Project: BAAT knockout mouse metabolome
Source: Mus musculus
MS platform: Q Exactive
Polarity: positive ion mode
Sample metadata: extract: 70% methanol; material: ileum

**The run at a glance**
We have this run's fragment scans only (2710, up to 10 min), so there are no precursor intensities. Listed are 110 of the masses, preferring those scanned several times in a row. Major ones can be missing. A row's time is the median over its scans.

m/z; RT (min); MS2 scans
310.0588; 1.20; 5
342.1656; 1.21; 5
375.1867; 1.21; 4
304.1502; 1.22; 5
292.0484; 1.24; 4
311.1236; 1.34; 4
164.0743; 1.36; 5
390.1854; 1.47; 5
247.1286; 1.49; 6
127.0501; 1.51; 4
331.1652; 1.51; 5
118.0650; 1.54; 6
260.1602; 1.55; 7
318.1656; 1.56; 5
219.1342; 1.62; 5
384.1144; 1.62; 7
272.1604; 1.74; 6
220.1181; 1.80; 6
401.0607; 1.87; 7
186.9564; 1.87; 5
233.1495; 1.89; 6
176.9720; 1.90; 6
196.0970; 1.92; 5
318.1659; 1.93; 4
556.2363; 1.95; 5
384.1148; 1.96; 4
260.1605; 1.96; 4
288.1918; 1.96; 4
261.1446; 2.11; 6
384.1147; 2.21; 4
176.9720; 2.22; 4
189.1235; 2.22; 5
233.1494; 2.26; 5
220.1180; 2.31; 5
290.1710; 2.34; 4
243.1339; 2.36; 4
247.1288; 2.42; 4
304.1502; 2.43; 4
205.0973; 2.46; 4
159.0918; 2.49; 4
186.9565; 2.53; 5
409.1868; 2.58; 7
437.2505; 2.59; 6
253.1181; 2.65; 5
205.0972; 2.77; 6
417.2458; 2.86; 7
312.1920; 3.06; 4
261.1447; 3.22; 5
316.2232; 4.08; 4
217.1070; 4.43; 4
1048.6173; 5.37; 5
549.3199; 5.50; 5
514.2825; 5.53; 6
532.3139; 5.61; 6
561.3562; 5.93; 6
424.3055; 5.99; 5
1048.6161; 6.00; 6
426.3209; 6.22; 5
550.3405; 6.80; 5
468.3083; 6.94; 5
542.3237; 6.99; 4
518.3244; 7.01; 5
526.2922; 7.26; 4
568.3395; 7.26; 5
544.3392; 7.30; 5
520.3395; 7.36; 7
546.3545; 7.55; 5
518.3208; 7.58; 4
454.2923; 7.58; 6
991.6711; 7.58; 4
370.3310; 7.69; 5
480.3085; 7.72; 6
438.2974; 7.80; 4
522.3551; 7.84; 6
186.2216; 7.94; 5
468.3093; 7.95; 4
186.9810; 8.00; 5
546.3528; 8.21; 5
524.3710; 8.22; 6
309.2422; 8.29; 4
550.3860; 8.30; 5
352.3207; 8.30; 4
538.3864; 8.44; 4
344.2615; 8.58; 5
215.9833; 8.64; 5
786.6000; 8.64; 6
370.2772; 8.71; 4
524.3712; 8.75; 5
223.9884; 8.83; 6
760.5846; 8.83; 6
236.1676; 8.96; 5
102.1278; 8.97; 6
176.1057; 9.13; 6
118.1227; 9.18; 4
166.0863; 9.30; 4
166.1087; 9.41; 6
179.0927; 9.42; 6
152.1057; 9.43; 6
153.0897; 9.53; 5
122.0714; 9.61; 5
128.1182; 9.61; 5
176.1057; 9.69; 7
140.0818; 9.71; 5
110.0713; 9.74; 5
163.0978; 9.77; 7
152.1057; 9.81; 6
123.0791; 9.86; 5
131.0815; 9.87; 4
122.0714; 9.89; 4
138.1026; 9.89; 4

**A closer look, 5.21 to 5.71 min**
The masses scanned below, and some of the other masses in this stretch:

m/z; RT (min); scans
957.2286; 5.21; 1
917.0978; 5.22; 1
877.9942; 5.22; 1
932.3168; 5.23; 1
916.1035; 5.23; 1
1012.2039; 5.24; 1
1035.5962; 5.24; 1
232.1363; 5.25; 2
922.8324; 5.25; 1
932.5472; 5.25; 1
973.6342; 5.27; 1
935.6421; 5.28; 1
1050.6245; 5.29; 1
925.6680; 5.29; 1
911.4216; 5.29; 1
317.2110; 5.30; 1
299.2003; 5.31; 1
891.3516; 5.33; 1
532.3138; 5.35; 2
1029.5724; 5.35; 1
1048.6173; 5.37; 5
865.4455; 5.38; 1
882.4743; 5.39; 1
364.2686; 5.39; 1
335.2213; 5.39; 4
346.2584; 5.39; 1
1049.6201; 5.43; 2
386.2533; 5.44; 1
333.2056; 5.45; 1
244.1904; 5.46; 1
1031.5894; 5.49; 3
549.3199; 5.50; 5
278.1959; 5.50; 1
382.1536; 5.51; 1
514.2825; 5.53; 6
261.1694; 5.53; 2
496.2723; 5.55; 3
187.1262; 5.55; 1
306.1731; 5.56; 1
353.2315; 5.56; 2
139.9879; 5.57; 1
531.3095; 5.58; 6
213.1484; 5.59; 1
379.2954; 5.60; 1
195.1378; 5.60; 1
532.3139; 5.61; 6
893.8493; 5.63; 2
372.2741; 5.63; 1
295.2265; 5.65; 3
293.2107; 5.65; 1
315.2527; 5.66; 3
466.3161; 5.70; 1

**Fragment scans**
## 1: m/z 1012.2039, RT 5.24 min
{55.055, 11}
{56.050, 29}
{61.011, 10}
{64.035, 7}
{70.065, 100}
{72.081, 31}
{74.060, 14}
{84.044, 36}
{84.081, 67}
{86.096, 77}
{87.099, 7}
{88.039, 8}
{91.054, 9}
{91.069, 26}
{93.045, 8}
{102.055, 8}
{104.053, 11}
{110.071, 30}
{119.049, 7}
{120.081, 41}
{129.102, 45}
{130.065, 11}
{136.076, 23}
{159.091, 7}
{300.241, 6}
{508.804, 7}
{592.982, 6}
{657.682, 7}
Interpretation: Low-mass fragments fit 159.091 C10H11N2+, 136.076 C8H10NO+, 130.065 C9H8N+, 129.102 C6H13N2O+, 120.081 C8H10N+, 110.071 C5H8N3+, 102.055 C4H8NO2+, 93.045 C5H5N2+, 91.054 C7H7+, 88.039 C3H6NO2+, 86.096 C5H12N+, 84.081 C5H10N+, 84.044 C4H6NO+, 74.060 C3H8NO+, 72.081 C4H10N+, 70.065 C4H8N+, 56.050 C3H6N+, 55.055 C4H7+.

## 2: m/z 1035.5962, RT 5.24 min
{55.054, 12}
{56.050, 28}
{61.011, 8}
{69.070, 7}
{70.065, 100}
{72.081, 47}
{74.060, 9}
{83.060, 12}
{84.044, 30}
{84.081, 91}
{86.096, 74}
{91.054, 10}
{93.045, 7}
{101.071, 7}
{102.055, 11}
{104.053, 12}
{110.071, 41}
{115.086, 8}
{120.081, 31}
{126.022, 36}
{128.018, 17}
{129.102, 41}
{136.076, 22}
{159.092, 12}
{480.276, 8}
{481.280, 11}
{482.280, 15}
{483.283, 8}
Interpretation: Low-mass fragments fit 159.092 C10H11N2+, 136.076 C8H10NO+, 129.102 C6H13N2O+, 120.081 C8H10N+, 115.086 C5H11N2O+, 110.071 C5H8N3+, 102.055 C4H8NO2+, 101.071 C4H9N2O+, 93.045 C5H5N2+, 91.054 C7H7+, 86.096 C5H12N+, 84.081 C5H10N+, 84.044 C4H6NO+, 83.060 C4H7N2+, 74.060 C3H8NO+, 72.081 C4H10N+, 70.065 C4H8N+, 69.070 C5H9+, 56.050 C3H6N+, 55.054 C4H7+.

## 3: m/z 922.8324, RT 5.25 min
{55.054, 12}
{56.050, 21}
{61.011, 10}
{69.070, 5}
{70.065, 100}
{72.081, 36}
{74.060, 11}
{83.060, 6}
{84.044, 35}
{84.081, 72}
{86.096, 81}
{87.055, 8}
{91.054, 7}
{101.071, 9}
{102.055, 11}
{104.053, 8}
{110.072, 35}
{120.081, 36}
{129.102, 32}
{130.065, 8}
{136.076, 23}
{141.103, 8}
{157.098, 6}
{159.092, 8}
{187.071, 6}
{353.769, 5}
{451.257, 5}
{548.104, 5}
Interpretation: Low-mass fragments fit 136.076 C8H10NO+, 130.065 C9H8N+, 129.102 C6H13N2O+, 120.081 C8H10N+, 110.072 C5H8N3+, 102.055 C4H8NO2+, 101.071 C4H9N2O+, 91.054 C7H7+, 87.055 C3H7N2O+, 86.096 C5H12N+, 84.081 C5H10N+, 84.044 C4H6NO+, 83.060 C4H7N2+, 74.060 C3H8NO+, 72.081 C4H10N+, 70.065 C4H8N+, 56.050 C3H6N+, 55.054 C4H7+.

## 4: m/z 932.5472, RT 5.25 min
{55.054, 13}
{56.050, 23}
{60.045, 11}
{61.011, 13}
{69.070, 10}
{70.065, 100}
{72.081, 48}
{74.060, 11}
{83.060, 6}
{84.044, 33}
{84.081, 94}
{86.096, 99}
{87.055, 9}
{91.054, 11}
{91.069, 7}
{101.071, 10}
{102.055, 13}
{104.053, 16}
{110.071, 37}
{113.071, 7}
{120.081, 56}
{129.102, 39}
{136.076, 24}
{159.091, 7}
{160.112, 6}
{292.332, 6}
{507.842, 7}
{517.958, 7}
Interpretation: Low-mass fragments fit 160.112 C11H14N+, 159.091 C10H11N2+, 136.076 C8H10NO+, 129.102 C6H13N2O+, 120.081 C8H10N+, 113.071 C5H9N2O+, 110.071 C5H8N3+, 102.055 C4H8NO2+, 101.071 C4H9N2O+, 91.054 C7H7+, 87.055 C3H7N2O+, 86.096 C5H12N+, 84.081 C5H10N+, 84.044 C4H6NO+, 83.060 C4H7N2+, 74.060 C3H8NO+, 72.081 C4H10N+, 70.065 C4H8N+, 69.070 C5H9+, 60.045 C2H6NO+, 56.050 C3H6N+, 55.054 C4H7+.

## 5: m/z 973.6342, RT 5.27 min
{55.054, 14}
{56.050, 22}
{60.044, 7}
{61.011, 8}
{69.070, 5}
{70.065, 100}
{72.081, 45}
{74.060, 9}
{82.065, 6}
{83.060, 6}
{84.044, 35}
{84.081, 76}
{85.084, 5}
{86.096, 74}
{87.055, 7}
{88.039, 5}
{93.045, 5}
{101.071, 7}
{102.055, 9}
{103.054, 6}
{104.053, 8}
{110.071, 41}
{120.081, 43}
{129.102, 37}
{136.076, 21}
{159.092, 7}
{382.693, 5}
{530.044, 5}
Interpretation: Low-mass fragments fit 159.092 C10H11N2+, 136.076 C8H10NO+, 129.102 C6H13N2O+, 120.081 C8H10N+, 110.071 C5H8N3+, 103.054 C8H7+, 102.055 C4H8NO2+, 101.071 C4H9N2O+, 93.045 C5H5N2+, 88.039 C3H6NO2+, 87.055 C3H7N2O+, 86.096 C5H12N+, 84.081 C5H10N+, 84.044 C4H6NO+, 83.060 C4H7N2+, 82.065 C5H8N+, 74.060 C3H8NO+, 72.081 C4H10N+, 70.065 C4H8N+, 69.070 C5H9+, 60.044 C2H6NO+, 56.050 C3H6N+, 55.054 C4H7+.

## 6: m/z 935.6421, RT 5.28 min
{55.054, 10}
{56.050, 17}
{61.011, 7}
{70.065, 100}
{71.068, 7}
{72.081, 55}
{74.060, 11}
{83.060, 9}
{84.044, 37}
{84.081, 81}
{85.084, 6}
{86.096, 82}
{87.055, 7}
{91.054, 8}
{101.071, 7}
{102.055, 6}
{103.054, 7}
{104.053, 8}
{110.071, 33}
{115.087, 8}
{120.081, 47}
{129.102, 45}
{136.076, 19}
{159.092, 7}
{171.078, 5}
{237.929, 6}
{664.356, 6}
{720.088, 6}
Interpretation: Low-mass fragments fit 159.092 C10H11N2+, 136.076 C8H10NO+, 129.102 C6H13N2O+, 120.081 C8H10N+, 115.087 C5H11N2O+, 110.071 C5H8N3+, 103.054 C8H7+, 102.055 C4H8NO2+, 101.071 C4H9N2O+, 91.054 C7H7+, 87.055 C3H7N2O+, 86.096 C5H12N+, 84.081 C5H10N+, 84.044 C4H6NO+, 83.060 C4H7N2+, 74.060 C3H8NO+, 72.081 C4H10N+, 70.065 C4H8N+, 56.050 C3H6N+, 55.054 C4H7+.

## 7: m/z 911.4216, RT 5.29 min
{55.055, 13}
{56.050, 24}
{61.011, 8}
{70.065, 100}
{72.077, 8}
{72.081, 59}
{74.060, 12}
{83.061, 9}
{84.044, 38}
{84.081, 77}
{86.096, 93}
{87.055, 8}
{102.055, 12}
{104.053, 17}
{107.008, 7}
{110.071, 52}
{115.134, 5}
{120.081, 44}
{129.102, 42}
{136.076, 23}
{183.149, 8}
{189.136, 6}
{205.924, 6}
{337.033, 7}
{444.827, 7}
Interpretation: Low-mass fragments fit 136.076 C8H10NO+, 129.102 C6H13N2O+, 120.081 C8H10N+, 110.071 C5H8N3+, 102.055 C4H8NO2+, 87.055 C3H7N2O+, 86.096 C5H12N+, 84.081 C5H10N+, 84.044 C4H6NO+, 83.061 C4H7N2+, 74.060 C3H8NO+, 72.081 C4H10N+, 70.065 C4H8N+, 56.050 C3H6N+, 55.055 C4H7+.

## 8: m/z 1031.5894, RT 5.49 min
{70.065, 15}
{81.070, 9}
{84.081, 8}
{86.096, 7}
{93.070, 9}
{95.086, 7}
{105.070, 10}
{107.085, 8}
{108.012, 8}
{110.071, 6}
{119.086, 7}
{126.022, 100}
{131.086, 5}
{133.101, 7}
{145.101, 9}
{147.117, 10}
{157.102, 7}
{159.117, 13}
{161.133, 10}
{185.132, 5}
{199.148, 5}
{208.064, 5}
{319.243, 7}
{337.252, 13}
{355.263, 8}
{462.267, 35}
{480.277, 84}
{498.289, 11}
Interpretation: The ion is C52H91N2O14S2+. (p = 1.00). Class: Steroids and steroid derivatives.
Annotated peaks:
- m/z 480.277 C26H42NO5S+
- m/z 462.267 C26H40NO4S+
- m/z 355.263 C24H35O2+
- m/z 319.243 C24H31+
- m/z 208.064 C7H14NO4S+
- m/z 199.148 C15H19+
- m/z 185.132 C14H17+
- m/z 161.133 C12H17+
- m/z 159.117 C12H15+
- m/z 157.102 C12H13+
- m/z 147.117 C11H15+
- m/z 145.101 C11H13+
- m/z 133.101 C10H13+
- m/z 131.086 C10H11+
- m/z 126.022 C2H8NO3S+
- m/z 119.086 C9H11+
- m/z 108.012 C2H6NO2S+
- m/z 107.085 C8H11+
- m/z 105.070 C8H9+
- m/z 95.086 C7H11+
- m/z 93.070 C7H9+
- m/z 86.096 C5H12N+
- m/z 84.081 C5H10N+
- m/z 81.070 C6H9+
- m/z 70.065 C4H8N+

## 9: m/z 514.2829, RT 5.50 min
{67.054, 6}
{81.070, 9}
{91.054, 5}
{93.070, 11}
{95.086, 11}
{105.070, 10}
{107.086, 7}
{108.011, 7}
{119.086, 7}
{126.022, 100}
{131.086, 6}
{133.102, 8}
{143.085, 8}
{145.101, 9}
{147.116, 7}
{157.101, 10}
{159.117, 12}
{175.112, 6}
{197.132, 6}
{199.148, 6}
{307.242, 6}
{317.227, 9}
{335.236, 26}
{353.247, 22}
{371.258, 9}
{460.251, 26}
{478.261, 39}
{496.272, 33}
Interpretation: Likely formula C26H43NO7S ([M+H]+, ion C26H44NO7S+). (p = 0.94). Class: Steroids and steroid derivatives.
Annotated peaks:
- m/z 496.272 C26H42NO6S+
- m/z 478.261 C26H40NO5S+
- m/z 460.251 C26H38NO4S+
- m/z 371.258 C24H35O3+
- m/z 353.247 C24H33O2+
- m/z 335.236 C24H31O+
- m/z 317.227 C24H29+
- m/z 307.242 C23H31+
- m/z 199.148 C15H19+
- m/z 197.132 C15H17+
- m/z 175.112 C12H15O+
- m/z 159.117 C12H15+
- m/z 157.101 C12H13+
- m/z 147.116 C11H15+
- m/z 145.101 C11H13+
- m/z 143.085 C11H11+
- m/z 133.102 C10H13+
- m/z 131.086 C10H11+
- m/z 126.022 C2H8NO3S+
- m/z 119.086 C9H11+
- m/z 108.011 C2H6NO2S+
- m/z 107.086 C8H11+
- m/z 105.070 C8H9+
- m/z 95.086 C7H11+
- m/z 93.070 C7H9+
- m/z 91.054 C7H7+
- m/z 81.070 C6H9+
- m/z 67.054 C5H7+
Chance of each structure for C26H43NO7S [M+H]+:
- 7-oxo-taurodeoxycholate, CC(CCC(=O)NCCS(=O)(=O)O)C1CCC2C3C(=O)CC4CC(O)CCC4(C)C3CC(O)C12C: 0.07
- CC(CCC(=O)NCCS(=O)(=O)O)C1CCC2C3C(=O)C(O)C4CC(O)CCC4(C)C3CCC12C (in silico): 0.06
- none of these: 0.87

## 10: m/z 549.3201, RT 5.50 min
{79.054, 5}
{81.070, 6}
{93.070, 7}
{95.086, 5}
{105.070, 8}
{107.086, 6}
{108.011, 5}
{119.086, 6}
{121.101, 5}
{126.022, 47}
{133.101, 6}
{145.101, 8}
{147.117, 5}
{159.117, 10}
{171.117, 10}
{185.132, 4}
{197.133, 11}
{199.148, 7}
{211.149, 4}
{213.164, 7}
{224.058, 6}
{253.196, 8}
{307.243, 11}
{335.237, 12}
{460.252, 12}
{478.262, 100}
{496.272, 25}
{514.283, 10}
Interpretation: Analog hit: Taurocholic acid | CC(CCC(O)=NCCS(=O)(=O)O)C1CCC2C3C(O)CC4CC(O)CCC4(C)C3CC(O)C12C | [M+NH4]+ | delta +15.9949 | +O. Ion C26H49N2O8S+, neutral C26H45NO8S. The scaffold is a hypothesis.
Annotated peaks:
- m/z 514.283 C26H44NO7S+
- m/z 496.272 C26H42NO6S+
- m/z 478.262 C26H40NO5S+
- m/z 213.164 C16H21+
- m/z 211.149 C16H19+
- m/z 199.148 C15H19+
- m/z 197.133 C15H17+
- m/z 185.132 C14H17+
- m/z 171.117 C13H15+
- m/z 159.117 C12H15+
- m/z 147.117 C11H15+
- m/z 145.101 C11H13+
- m/z 133.101 C10H13+
- m/z 126.022 C2H8NO3S+
- m/z 121.101 C9H13+
- m/z 119.086 C9H11+
- m/z 107.086 C8H11+
- m/z 105.070 C8H9+
- m/z 95.086 C7H11+
- m/z 93.070 C7H9+
- m/z 81.070 C6H9+
- m/z 79.054 C6H7+

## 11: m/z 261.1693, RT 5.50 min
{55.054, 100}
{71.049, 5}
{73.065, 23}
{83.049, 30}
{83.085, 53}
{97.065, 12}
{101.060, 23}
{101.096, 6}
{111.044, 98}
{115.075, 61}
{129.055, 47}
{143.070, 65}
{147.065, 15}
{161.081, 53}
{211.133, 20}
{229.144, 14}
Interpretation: The ion is C13H25O5+. (p = 1.00).
Annotated peaks:
- m/z 229.144 C12H21O4+
- m/z 211.133 C12H19O3+
- m/z 161.081 C7H13O4+
- m/z 147.065 C6H11O4+
- m/z 143.070 C7H11O3+
- m/z 129.055 C6H9O3+
- m/z 115.075 C6H11O2+
- m/z 111.044 C6H7O2+
- m/z 101.096 C6H13O+
- m/z 101.060 C5H9O2+
- m/z 97.065 C6H9O+
- m/z 83.085 C6H11+
- m/z 83.049 C5H7O+
- m/z 73.065 C4H9O+
- m/z 71.049 C4H7O+
- m/z 55.054 C4H7+

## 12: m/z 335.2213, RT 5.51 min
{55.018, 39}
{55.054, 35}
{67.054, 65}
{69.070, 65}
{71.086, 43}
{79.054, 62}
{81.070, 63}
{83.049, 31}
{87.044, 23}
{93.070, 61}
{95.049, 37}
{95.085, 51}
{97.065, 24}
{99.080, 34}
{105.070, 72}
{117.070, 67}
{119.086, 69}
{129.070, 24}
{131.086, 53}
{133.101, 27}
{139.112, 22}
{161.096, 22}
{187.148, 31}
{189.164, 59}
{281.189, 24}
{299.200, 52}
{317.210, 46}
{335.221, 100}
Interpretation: The ion is C20H31O4+. (p = 1.00).
Annotated peaks:
- m/z 335.221 C20H31O4+ (precursor)
- m/z 317.210 C20H29O3+
- m/z 299.200 C20H27O2+
- m/z 189.164 C14H21+
- m/z 187.148 C14H19+
- m/z 161.096 C11H13O+
- m/z 139.112 C9H15O+
- m/z 133.101 C10H13+
- m/z 131.086 C10H11+
- m/z 129.070 C10H9+
- m/z 119.086 C9H11+
- m/z 117.070 C9H9+
- m/z 105.070 C8H9+
- m/z 99.080 C6H11O+
- m/z 97.065 C6H9O+
- m/z 95.085 C7H11+
- m/z 95.049 C6H7O+
- m/z 93.070 C7H9+
- m/z 87.044 C4H7O2+
- m/z 83.049 C5H7O+
- m/z 81.070 C6H9+
- m/z 79.054 C6H7+
- m/z 71.086 C5H11+
- m/z 69.070 C5H9+
- m/z 67.054 C5H7+
- m/z 55.054 C4H7+
- m/z 55.018 C3H3O+

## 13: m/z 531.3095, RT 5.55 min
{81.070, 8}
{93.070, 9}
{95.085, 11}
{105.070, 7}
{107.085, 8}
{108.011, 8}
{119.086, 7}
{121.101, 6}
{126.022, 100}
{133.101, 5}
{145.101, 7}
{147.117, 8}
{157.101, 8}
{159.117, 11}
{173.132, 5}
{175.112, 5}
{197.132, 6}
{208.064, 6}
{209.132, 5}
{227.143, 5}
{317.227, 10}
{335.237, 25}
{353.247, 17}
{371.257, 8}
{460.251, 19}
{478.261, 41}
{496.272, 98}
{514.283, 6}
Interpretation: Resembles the [M+NH4]+ spectrum of a known compound (CC(CCC(=O)O)C1CCC2C3C(O)CC4CC(NCCS(=O)(=O)O)CCC4(C)C3CCC12C, m/z 517.3306); the precursor differs by +O -H2. That gives C26H43NO7S ([M+NH4]+). Reads as CH2 oxidized to a carbonyl. The scaffold is a hypothesis.
Annotated peaks:
- m/z 514.283 C26H44NO7S+
- m/z 496.272 C26H42NO6S+
- m/z 478.261 C26H40NO5S+
- m/z 460.251 C26H38NO4S+
- m/z 371.257 C24H35O3+
- m/z 227.143 C16H19O+
- m/z 175.112 C12H15O+
- m/z 173.132 C13H17+
- m/z 159.117 C12H15+
- m/z 147.117 C11H15+
- m/z 145.101 C11H13+
- m/z 133.101 C10H13+
- m/z 126.022 C2H8NO3S+
- m/z 121.101 C9H13+
- m/z 119.086 C9H11+
- m/z 108.011 C2H6NO2S+
- m/z 107.085 C8H11+
- m/z 105.070 C8H9+
- m/z 95.085 C7H11+
- m/z 93.070 C7H9+
- m/z 81.070 C6H9+

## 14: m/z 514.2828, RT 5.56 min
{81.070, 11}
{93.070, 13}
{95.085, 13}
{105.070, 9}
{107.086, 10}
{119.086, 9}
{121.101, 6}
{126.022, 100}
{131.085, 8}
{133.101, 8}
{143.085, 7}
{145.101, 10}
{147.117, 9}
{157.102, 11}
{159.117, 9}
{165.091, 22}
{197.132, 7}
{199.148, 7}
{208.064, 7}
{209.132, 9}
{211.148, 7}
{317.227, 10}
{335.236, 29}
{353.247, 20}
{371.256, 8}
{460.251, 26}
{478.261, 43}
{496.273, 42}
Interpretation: Appears at about the same time as scan 10, and together they fit one molecule, C26H45NO8S, as [M+NH4]+ there and [M+H-H2O]+ here. So this ion is probably C26H44NO7S+.
Annotated peaks:
- m/z 496.273 C26H42NO6S+
- m/z 478.261 C26H40NO5S+
- m/z 460.251 C26H38NO4S+
- m/z 353.247 C24H33O2+
- m/z 335.236 C24H31O+
- m/z 317.227 C24H29+
- m/z 211.148 C16H19+
- m/z 209.132 C16H17+
- m/z 208.064 C7H14NO4S+
- m/z 199.148 C15H19+
- m/z 197.132 C15H17+
- m/z 165.091 C10H13O2+
- m/z 159.117 C12H15+
- m/z 157.102 C12H13+
- m/z 147.117 C11H15+
- m/z 145.101 C11H13+
- m/z 143.085 C11H11+
- m/z 133.101 C10H13+
- m/z 131.085 C10H11+
- m/z 126.022 C2H8NO3S+
- m/z 121.101 C9H13+
- m/z 119.086 C9H11+
- m/z 107.086 C8H11+
- m/z 105.070 C8H9+
- m/z 95.085 C7H11+
- m/z 93.070 C7H9+
- m/z 81.070 C6H9+
Chance of each structure for C26H43NO7S [M+H]+:
- 7-oxo-taurodeoxycholate, CC(CCC(=O)NCCS(=O)(=O)O)C1CCC2C3C(=O)CC4CC(O)CCC4(C)C3CC(O)C12C: 0.07
- CC(CCC(=O)NCCS(=O)(=O)O)C1CCC2C3C(=O)C(O)C4CC(O)CCC4(C)C3CCC12C (in silico): 0.06
- none of these: 0.87

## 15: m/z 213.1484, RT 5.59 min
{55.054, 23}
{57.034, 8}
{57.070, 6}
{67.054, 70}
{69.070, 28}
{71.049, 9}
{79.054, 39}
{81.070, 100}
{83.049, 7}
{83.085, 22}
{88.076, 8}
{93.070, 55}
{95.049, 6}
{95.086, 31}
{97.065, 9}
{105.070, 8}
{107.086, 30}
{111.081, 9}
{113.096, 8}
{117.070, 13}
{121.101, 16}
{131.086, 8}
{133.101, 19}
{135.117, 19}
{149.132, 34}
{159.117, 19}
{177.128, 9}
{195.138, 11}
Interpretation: The ion is C12H21O3+. (p = 1.00).
Annotated peaks:
- m/z 195.138 C12H19O2+
- m/z 177.128 C12H17O+
- m/z 159.117 C12H15+
- m/z 149.132 C11H17+
- m/z 135.117 C10H15+
- m/z 133.101 C10H13+
- m/z 131.086 C10H11+
- m/z 121.101 C9H13+
- m/z 117.070 C9H9+
- m/z 113.096 C7H13O+
- m/z 111.081 C7H11O+
- m/z 107.086 C8H11+
- m/z 105.070 C8H9+
- m/z 97.065 C6H9O+
- m/z 95.086 C7H11+
- m/z 95.049 C6H7O+
- m/z 93.070 C7H9+
- m/z 83.085 C6H11+
- m/z 83.049 C5H7O+
- m/z 81.070 C6H9+
- m/z 79.054 C6H7+
- m/z 71.049 C4H7O+
- m/z 69.070 C5H9+
- m/z 67.054 C5H7+
- m/z 57.070 C4H9+
- m/z 57.034 C3H5O+
- m/z 55.054 C4H7+

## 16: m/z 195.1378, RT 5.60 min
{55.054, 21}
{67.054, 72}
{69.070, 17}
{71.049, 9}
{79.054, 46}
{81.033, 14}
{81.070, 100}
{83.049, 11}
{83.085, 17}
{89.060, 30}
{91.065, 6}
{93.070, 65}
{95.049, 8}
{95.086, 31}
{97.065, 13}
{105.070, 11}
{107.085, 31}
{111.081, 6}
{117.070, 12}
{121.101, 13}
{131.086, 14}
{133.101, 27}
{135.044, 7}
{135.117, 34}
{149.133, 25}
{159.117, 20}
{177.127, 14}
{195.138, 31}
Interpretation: The ion is C12H19O2+. (p = 1.00).
Annotated peaks:
- m/z 195.138 C12H19O2+ (precursor)
- m/z 177.127 C12H17O+
- m/z 159.117 C12H15+
- m/z 149.133 C11H17+
- m/z 135.117 C10H15+
- m/z 133.101 C10H13+
- m/z 131.086 C10H11+
- m/z 121.101 C9H13+
- m/z 117.070 C9H9+
- m/z 111.081 C7H11O+
- m/z 107.085 C8H11+
- m/z 105.070 C8H9+
- m/z 97.065 C6H9O+
- m/z 95.086 C7H11+
- m/z 95.049 C6H7O+
- m/z 93.070 C7H9+
- m/z 83.085 C6H11+
- m/z 83.049 C5H7O+
- m/z 81.070 C6H9+
- m/z 81.033 C5H5O+
- m/z 79.054 C6H7+
- m/z 71.049 C4H7O+
- m/z 69.070 C5H9+
- m/z 67.054 C5H7+
- m/z 55.054 C4H7+

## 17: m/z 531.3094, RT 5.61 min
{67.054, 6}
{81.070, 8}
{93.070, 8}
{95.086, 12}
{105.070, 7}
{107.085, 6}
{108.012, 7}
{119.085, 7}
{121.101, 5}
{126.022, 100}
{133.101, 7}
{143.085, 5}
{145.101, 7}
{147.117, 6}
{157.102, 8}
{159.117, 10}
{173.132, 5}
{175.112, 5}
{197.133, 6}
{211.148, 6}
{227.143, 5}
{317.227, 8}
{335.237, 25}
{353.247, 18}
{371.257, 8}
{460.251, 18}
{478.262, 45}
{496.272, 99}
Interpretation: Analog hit: a known compound | CC(CCC(=O)O)C1CCC2C3C(O)CC4CC(NCCS(=O)(=O)O)CCC4(C)C3CCC12C | [M+NH4]+ | delta +13.9793 | +O -H2. That gives C26H43NO7S ([M+NH4]+). Suggests CH2 oxidized to a carbonyl. Treat the relationship as a lead only.
Annotated peaks:
- m/z 496.272 C26H42NO6S+
- m/z 478.262 C26H40NO5S+
- m/z 460.251 C26H38NO4S+
- m/z 371.257 C24H35O3+
- m/z 227.143 C16H19O+
- m/z 211.148 C16H19+
- m/z 175.112 C12H15O+
- m/z 173.132 C13H17+
- m/z 159.117 C12H15+
- m/z 147.117 C11H15+
- m/z 145.101 C11H13+
- m/z 143.085 C11H11+
- m/z 133.101 C10H13+
- m/z 126.022 C2H8NO3S+
- m/z 121.101 C9H13+
- m/z 119.085 C9H11+
- m/z 108.012 C2H6NO2S+
- m/z 107.085 C8H11+
- m/z 105.070 C8H9+
- m/z 95.086 C7H11+
- m/z 93.070 C7H9+
- m/z 81.070 C6H9+

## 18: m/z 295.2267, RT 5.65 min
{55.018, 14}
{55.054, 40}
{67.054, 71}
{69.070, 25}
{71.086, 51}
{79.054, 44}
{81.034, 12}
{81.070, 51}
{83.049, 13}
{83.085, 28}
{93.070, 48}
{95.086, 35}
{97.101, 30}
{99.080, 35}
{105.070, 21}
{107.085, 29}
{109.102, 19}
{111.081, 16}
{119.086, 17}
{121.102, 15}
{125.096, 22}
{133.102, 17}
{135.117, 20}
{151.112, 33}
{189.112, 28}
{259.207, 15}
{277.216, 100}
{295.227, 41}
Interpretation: The ion is C18H31O3+. (p = 1.00).
Annotated peaks:
- m/z 295.227 C18H31O3+ (precursor)
- m/z 277.216 C18H29O2+
- m/z 259.207 C18H27O+
- m/z 151.112 C10H15O+
- m/z 135.117 C10H15+
- m/z 133.102 C10H13+
- m/z 125.096 C8H13O+
- m/z 121.102 C9H13+
- m/z 119.086 C9H11+
- m/z 111.081 C7H11O+
- m/z 109.102 C8H13+
- m/z 107.085 C8H11+
- m/z 105.070 C8H9+
- m/z 99.080 C6H11O+
- m/z 97.101 C7H13+
- m/z 95.086 C7H11+
- m/z 93.070 C7H9+
- m/z 83.085 C6H11+
- m/z 83.049 C5H7O+
- m/z 81.070 C6H9+
- m/z 81.034 C5H5O+
- m/z 79.054 C6H7+
- m/z 71.086 C5H11+
- m/z 69.070 C5H9+
- m/z 67.054 C5H7+
- m/z 55.054 C4H7+
- m/z 55.018 C3H3O+

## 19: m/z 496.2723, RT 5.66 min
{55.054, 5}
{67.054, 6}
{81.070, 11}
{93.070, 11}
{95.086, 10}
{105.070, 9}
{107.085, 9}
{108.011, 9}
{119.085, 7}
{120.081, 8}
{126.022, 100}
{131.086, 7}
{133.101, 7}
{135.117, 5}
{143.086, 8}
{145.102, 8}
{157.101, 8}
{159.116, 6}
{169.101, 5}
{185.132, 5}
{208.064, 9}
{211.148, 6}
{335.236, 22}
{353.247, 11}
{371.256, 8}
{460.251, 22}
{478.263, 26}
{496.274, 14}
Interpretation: Elutes with scan 9, and together they fit one molecule, C26H43NO7S, as [M+H]+ there and [M+H-H2O]+ here. The ion is then C26H42NO6S+.
Annotated peaks:
- m/z 496.274 C26H42NO6S+ (precursor)
- m/z 478.263 C26H40NO5S+
- m/z 460.251 C26H38NO4S+
- m/z 353.247 C24H33O2+
- m/z 335.236 C24H31O+
- m/z 211.148 C16H19+
- m/z 208.064 C7H14NO4S+
- m/z 185.132 C14H17+
- m/z 169.101 C13H13+
- m/z 159.116 C12H15+
- m/z 157.101 C12H13+
- m/z 145.102 C11H13+
- m/z 143.086 C11H11+
- m/z 135.117 C10H15+
- m/z 133.101 C10H13+
- m/z 131.086 C10H11+
- m/z 126.022 C2H8NO3S+
- m/z 120.081 C8H10N+
- m/z 119.085 C9H11+
- m/z 108.011 C2H6NO2S+
- m/z 107.085 C8H11+
- m/z 105.070 C8H9+
- m/z 95.086 C7H11+
- m/z 93.070 C7H9+
- m/z 81.070 C6H9+
- m/z 67.054 C5H7+
- m/z 55.054 C4H7+

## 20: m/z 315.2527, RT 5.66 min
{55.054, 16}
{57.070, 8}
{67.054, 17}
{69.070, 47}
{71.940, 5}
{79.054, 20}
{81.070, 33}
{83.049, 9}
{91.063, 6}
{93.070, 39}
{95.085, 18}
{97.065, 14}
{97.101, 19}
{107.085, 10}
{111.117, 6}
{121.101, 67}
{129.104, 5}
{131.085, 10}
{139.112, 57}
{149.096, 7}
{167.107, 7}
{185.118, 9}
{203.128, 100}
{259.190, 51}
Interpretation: C18H34O4, seen as [M+H]+. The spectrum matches Dibutyl sebacate, CCCCOC(=O)CCCCCCCCC(=O)OCCCC (MSI level 2). Belongs to Lipids and lipid-like molecules > Fatty Acyls.
Annotated peaks:
- m/z 259.190 C14H27O4+ from *OC(=O)CCCCCCCCC(=O)OCCCC
- m/z 203.128 C10H19O4+
- m/z 185.118 C10H17O3+
- m/z 167.107 C10H15O2+
- m/z 149.096 C10H13O+
- m/z 139.112 C9H15O+
- m/z 131.085 C10H11+
- m/z 121.101 C9H13+
- m/z 111.117 C8H15+
- m/z 107.085 C8H11+
- m/z 97.101 C7H13+
- m/z 97.065 C6H9O+
- m/z 95.085 C7H11+
- m/z 93.070 C7H9+
- m/z 83.049 C5H7O+
- m/z 81.070 C6H9+
- m/z 79.054 C6H7+
- m/z 69.070 C5H9+
- m/z 67.054 C5H7+
- m/z 57.070 C4H9+ from *CCCC
- m/z 55.054 C4H7+

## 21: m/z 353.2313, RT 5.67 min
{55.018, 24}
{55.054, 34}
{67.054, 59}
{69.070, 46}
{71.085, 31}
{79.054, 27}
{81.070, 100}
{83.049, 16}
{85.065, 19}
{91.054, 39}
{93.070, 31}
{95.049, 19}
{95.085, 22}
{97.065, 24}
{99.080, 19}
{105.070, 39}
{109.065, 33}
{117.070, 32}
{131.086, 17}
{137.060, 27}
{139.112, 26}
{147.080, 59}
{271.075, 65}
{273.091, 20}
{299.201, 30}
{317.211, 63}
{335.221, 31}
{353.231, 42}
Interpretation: The ion is C20H33O5+. (p = 0.97).
Annotated peaks:
- m/z 353.231 C20H33O5+ (precursor)
- m/z 335.221 C20H31O4+
- m/z 317.211 C20H29O3+
- m/z 299.201 C20H27O2+
- m/z 147.080 C10H11O+
- m/z 139.112 C9H15O+
- m/z 137.060 C8H9O2+
- m/z 131.086 C10H11+
- m/z 117.070 C9H9+
- m/z 109.065 C7H9O+
- m/z 105.070 C8H9+
- m/z 99.080 C6H11O+
- m/z 97.065 C6H9O+
- m/z 95.085 C7H11+
- m/z 95.049 C6H7O+
- m/z 93.070 C7H9+
- m/z 91.054 C7H7+
- m/z 85.065 C5H9O+
- m/z 83.049 C5H7O+
- m/z 81.070 C6H9+
- m/z 79.054 C6H7+
- m/z 71.085 C5H11+
- m/z 69.070 C5H9+
- m/z 67.054 C5H7+
- m/z 55.054 C4H7+
- m/z 55.018 C3H3O+
Chance of each structure for C20H32O5 [M+H]+:
- 15-keto Prostaglandin E1, CCCCCC(=O)C=CC1C(O)CC(=O)C1CCCCCCC(=O)O: 0.09
- Thromboxane A2, CCCCCC(O)C=CC1OC2CC(O2)C1CC=CCCCC(=O)O: 0.08
- PGI2, CCCCCC(O)C=CC1C(O)CC2OC(=CCCCC(=O)O)CC21: 0.06
- none of these: 0.77

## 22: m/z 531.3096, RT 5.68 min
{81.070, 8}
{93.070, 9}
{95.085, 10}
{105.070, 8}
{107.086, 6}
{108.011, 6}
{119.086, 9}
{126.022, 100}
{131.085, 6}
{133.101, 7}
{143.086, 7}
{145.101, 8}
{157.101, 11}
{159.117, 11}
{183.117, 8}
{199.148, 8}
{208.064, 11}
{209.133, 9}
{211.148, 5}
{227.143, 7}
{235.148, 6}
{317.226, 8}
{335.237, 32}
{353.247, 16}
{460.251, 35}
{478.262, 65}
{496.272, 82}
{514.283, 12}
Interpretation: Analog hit: a known compound | CC(CCC(=O)O)C1CCC2C3C(O)CC4CC(NCCS(=O)(=O)O)CCC4(C)C3CC(O)C12C | [M+NH4]+ | delta -2.0157 | -H2. Likely C26H43NO7S, observed as [M+NH4]+. Probably two fewer hydrogens (one more ring or double bond); the site is not known. The link is tentative.
Annotated peaks:
- m/z 514.283 C26H44NO7S+
- m/z 496.272 C26H42NO6S+
- m/z 478.262 C26H40NO5S+
- m/z 460.251 C26H38NO4S+
- m/z 227.143 C16H19O+
- m/z 211.148 C16H19+
- m/z 199.148 C15H19+
- m/z 183.117 C14H15+
- m/z 159.117 C12H15+
- m/z 157.101 C12H13+
- m/z 145.101 C11H13+
- m/z 143.086 C11H11+
- m/z 133.101 C10H13+
- m/z 131.085 C10H11+
- m/z 126.022 C2H8NO3S+
- m/z 119.086 C9H11+
- m/z 108.011 C2H6NO2S+
- m/z 107.086 C8H11+
- m/z 105.070 C8H9+
- m/z 95.085 C7H11+
- m/z 93.070 C7H9+
- m/z 81.070 C6H9+

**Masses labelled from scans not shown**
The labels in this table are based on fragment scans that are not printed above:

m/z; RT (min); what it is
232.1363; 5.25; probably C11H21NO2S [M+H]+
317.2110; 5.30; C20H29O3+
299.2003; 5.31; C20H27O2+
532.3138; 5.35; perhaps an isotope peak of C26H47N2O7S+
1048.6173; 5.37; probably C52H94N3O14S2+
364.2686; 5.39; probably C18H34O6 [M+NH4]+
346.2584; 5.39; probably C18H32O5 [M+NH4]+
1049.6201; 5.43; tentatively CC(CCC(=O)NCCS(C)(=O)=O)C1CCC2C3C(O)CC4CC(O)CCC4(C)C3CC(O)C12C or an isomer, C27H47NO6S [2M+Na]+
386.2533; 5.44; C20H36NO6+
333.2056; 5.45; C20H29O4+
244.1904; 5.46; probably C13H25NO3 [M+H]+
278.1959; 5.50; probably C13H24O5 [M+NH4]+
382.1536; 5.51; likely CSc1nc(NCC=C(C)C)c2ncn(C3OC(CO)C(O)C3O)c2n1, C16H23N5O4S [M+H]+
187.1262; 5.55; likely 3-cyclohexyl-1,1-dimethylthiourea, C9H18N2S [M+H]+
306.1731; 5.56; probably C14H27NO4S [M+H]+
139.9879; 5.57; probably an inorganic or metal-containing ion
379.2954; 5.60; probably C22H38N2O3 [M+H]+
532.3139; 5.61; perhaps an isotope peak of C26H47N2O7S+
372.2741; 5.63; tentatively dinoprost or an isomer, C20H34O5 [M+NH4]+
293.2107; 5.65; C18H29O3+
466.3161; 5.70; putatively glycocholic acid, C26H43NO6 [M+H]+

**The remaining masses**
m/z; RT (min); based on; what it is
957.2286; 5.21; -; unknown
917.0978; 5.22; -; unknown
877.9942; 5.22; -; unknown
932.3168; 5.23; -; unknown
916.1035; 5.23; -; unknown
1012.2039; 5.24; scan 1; unknown
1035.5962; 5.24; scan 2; unknown
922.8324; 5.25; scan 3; unknown
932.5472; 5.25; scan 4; unknown
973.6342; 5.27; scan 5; unknown
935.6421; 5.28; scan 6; unknown
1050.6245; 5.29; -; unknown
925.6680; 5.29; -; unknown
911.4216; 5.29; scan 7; unknown
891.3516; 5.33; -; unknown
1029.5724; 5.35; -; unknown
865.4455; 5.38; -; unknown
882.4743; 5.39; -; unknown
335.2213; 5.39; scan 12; C20H31O4+
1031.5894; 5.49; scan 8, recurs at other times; C52H91N2O14S2+ (perhaps background, or a peak's tail)
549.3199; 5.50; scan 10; probably C26H45NO8S [M+NH4]+
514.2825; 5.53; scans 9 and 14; probably C26H43NO7S [M+H]+
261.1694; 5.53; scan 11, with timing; probably [M+H]+ of the molecule that gives 278.1959 (C13H24O5)
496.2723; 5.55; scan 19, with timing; probably [M+H-H2O]+ of the molecule that gives 514.2825 (C26H43NO7S)
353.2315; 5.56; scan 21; C20H33O5+
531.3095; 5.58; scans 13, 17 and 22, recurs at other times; probably C26H43NO7S [M+NH4]+ (perhaps background, or a peak's tail)
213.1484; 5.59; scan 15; C12H21O3+
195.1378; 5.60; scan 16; C12H19O2+
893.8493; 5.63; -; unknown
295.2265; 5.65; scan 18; C18H31O3+
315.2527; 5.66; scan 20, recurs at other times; putatively Dibutyl sebacate, C18H34O4 [M+H]+, usually a lab contaminant (perhaps background, or a peak's tail)

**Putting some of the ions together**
- At 5.50 min, 2 masses probably come from one molecule, C13H24O5: 278.1959 [M+NH4]+ and 261.1694 [M+H]+.
- At 5.53 min, 2 masses probably come from one molecule, C26H43NO7S: 514.2825 [M+H]+ and 496.2723 [M+H-H2O]+.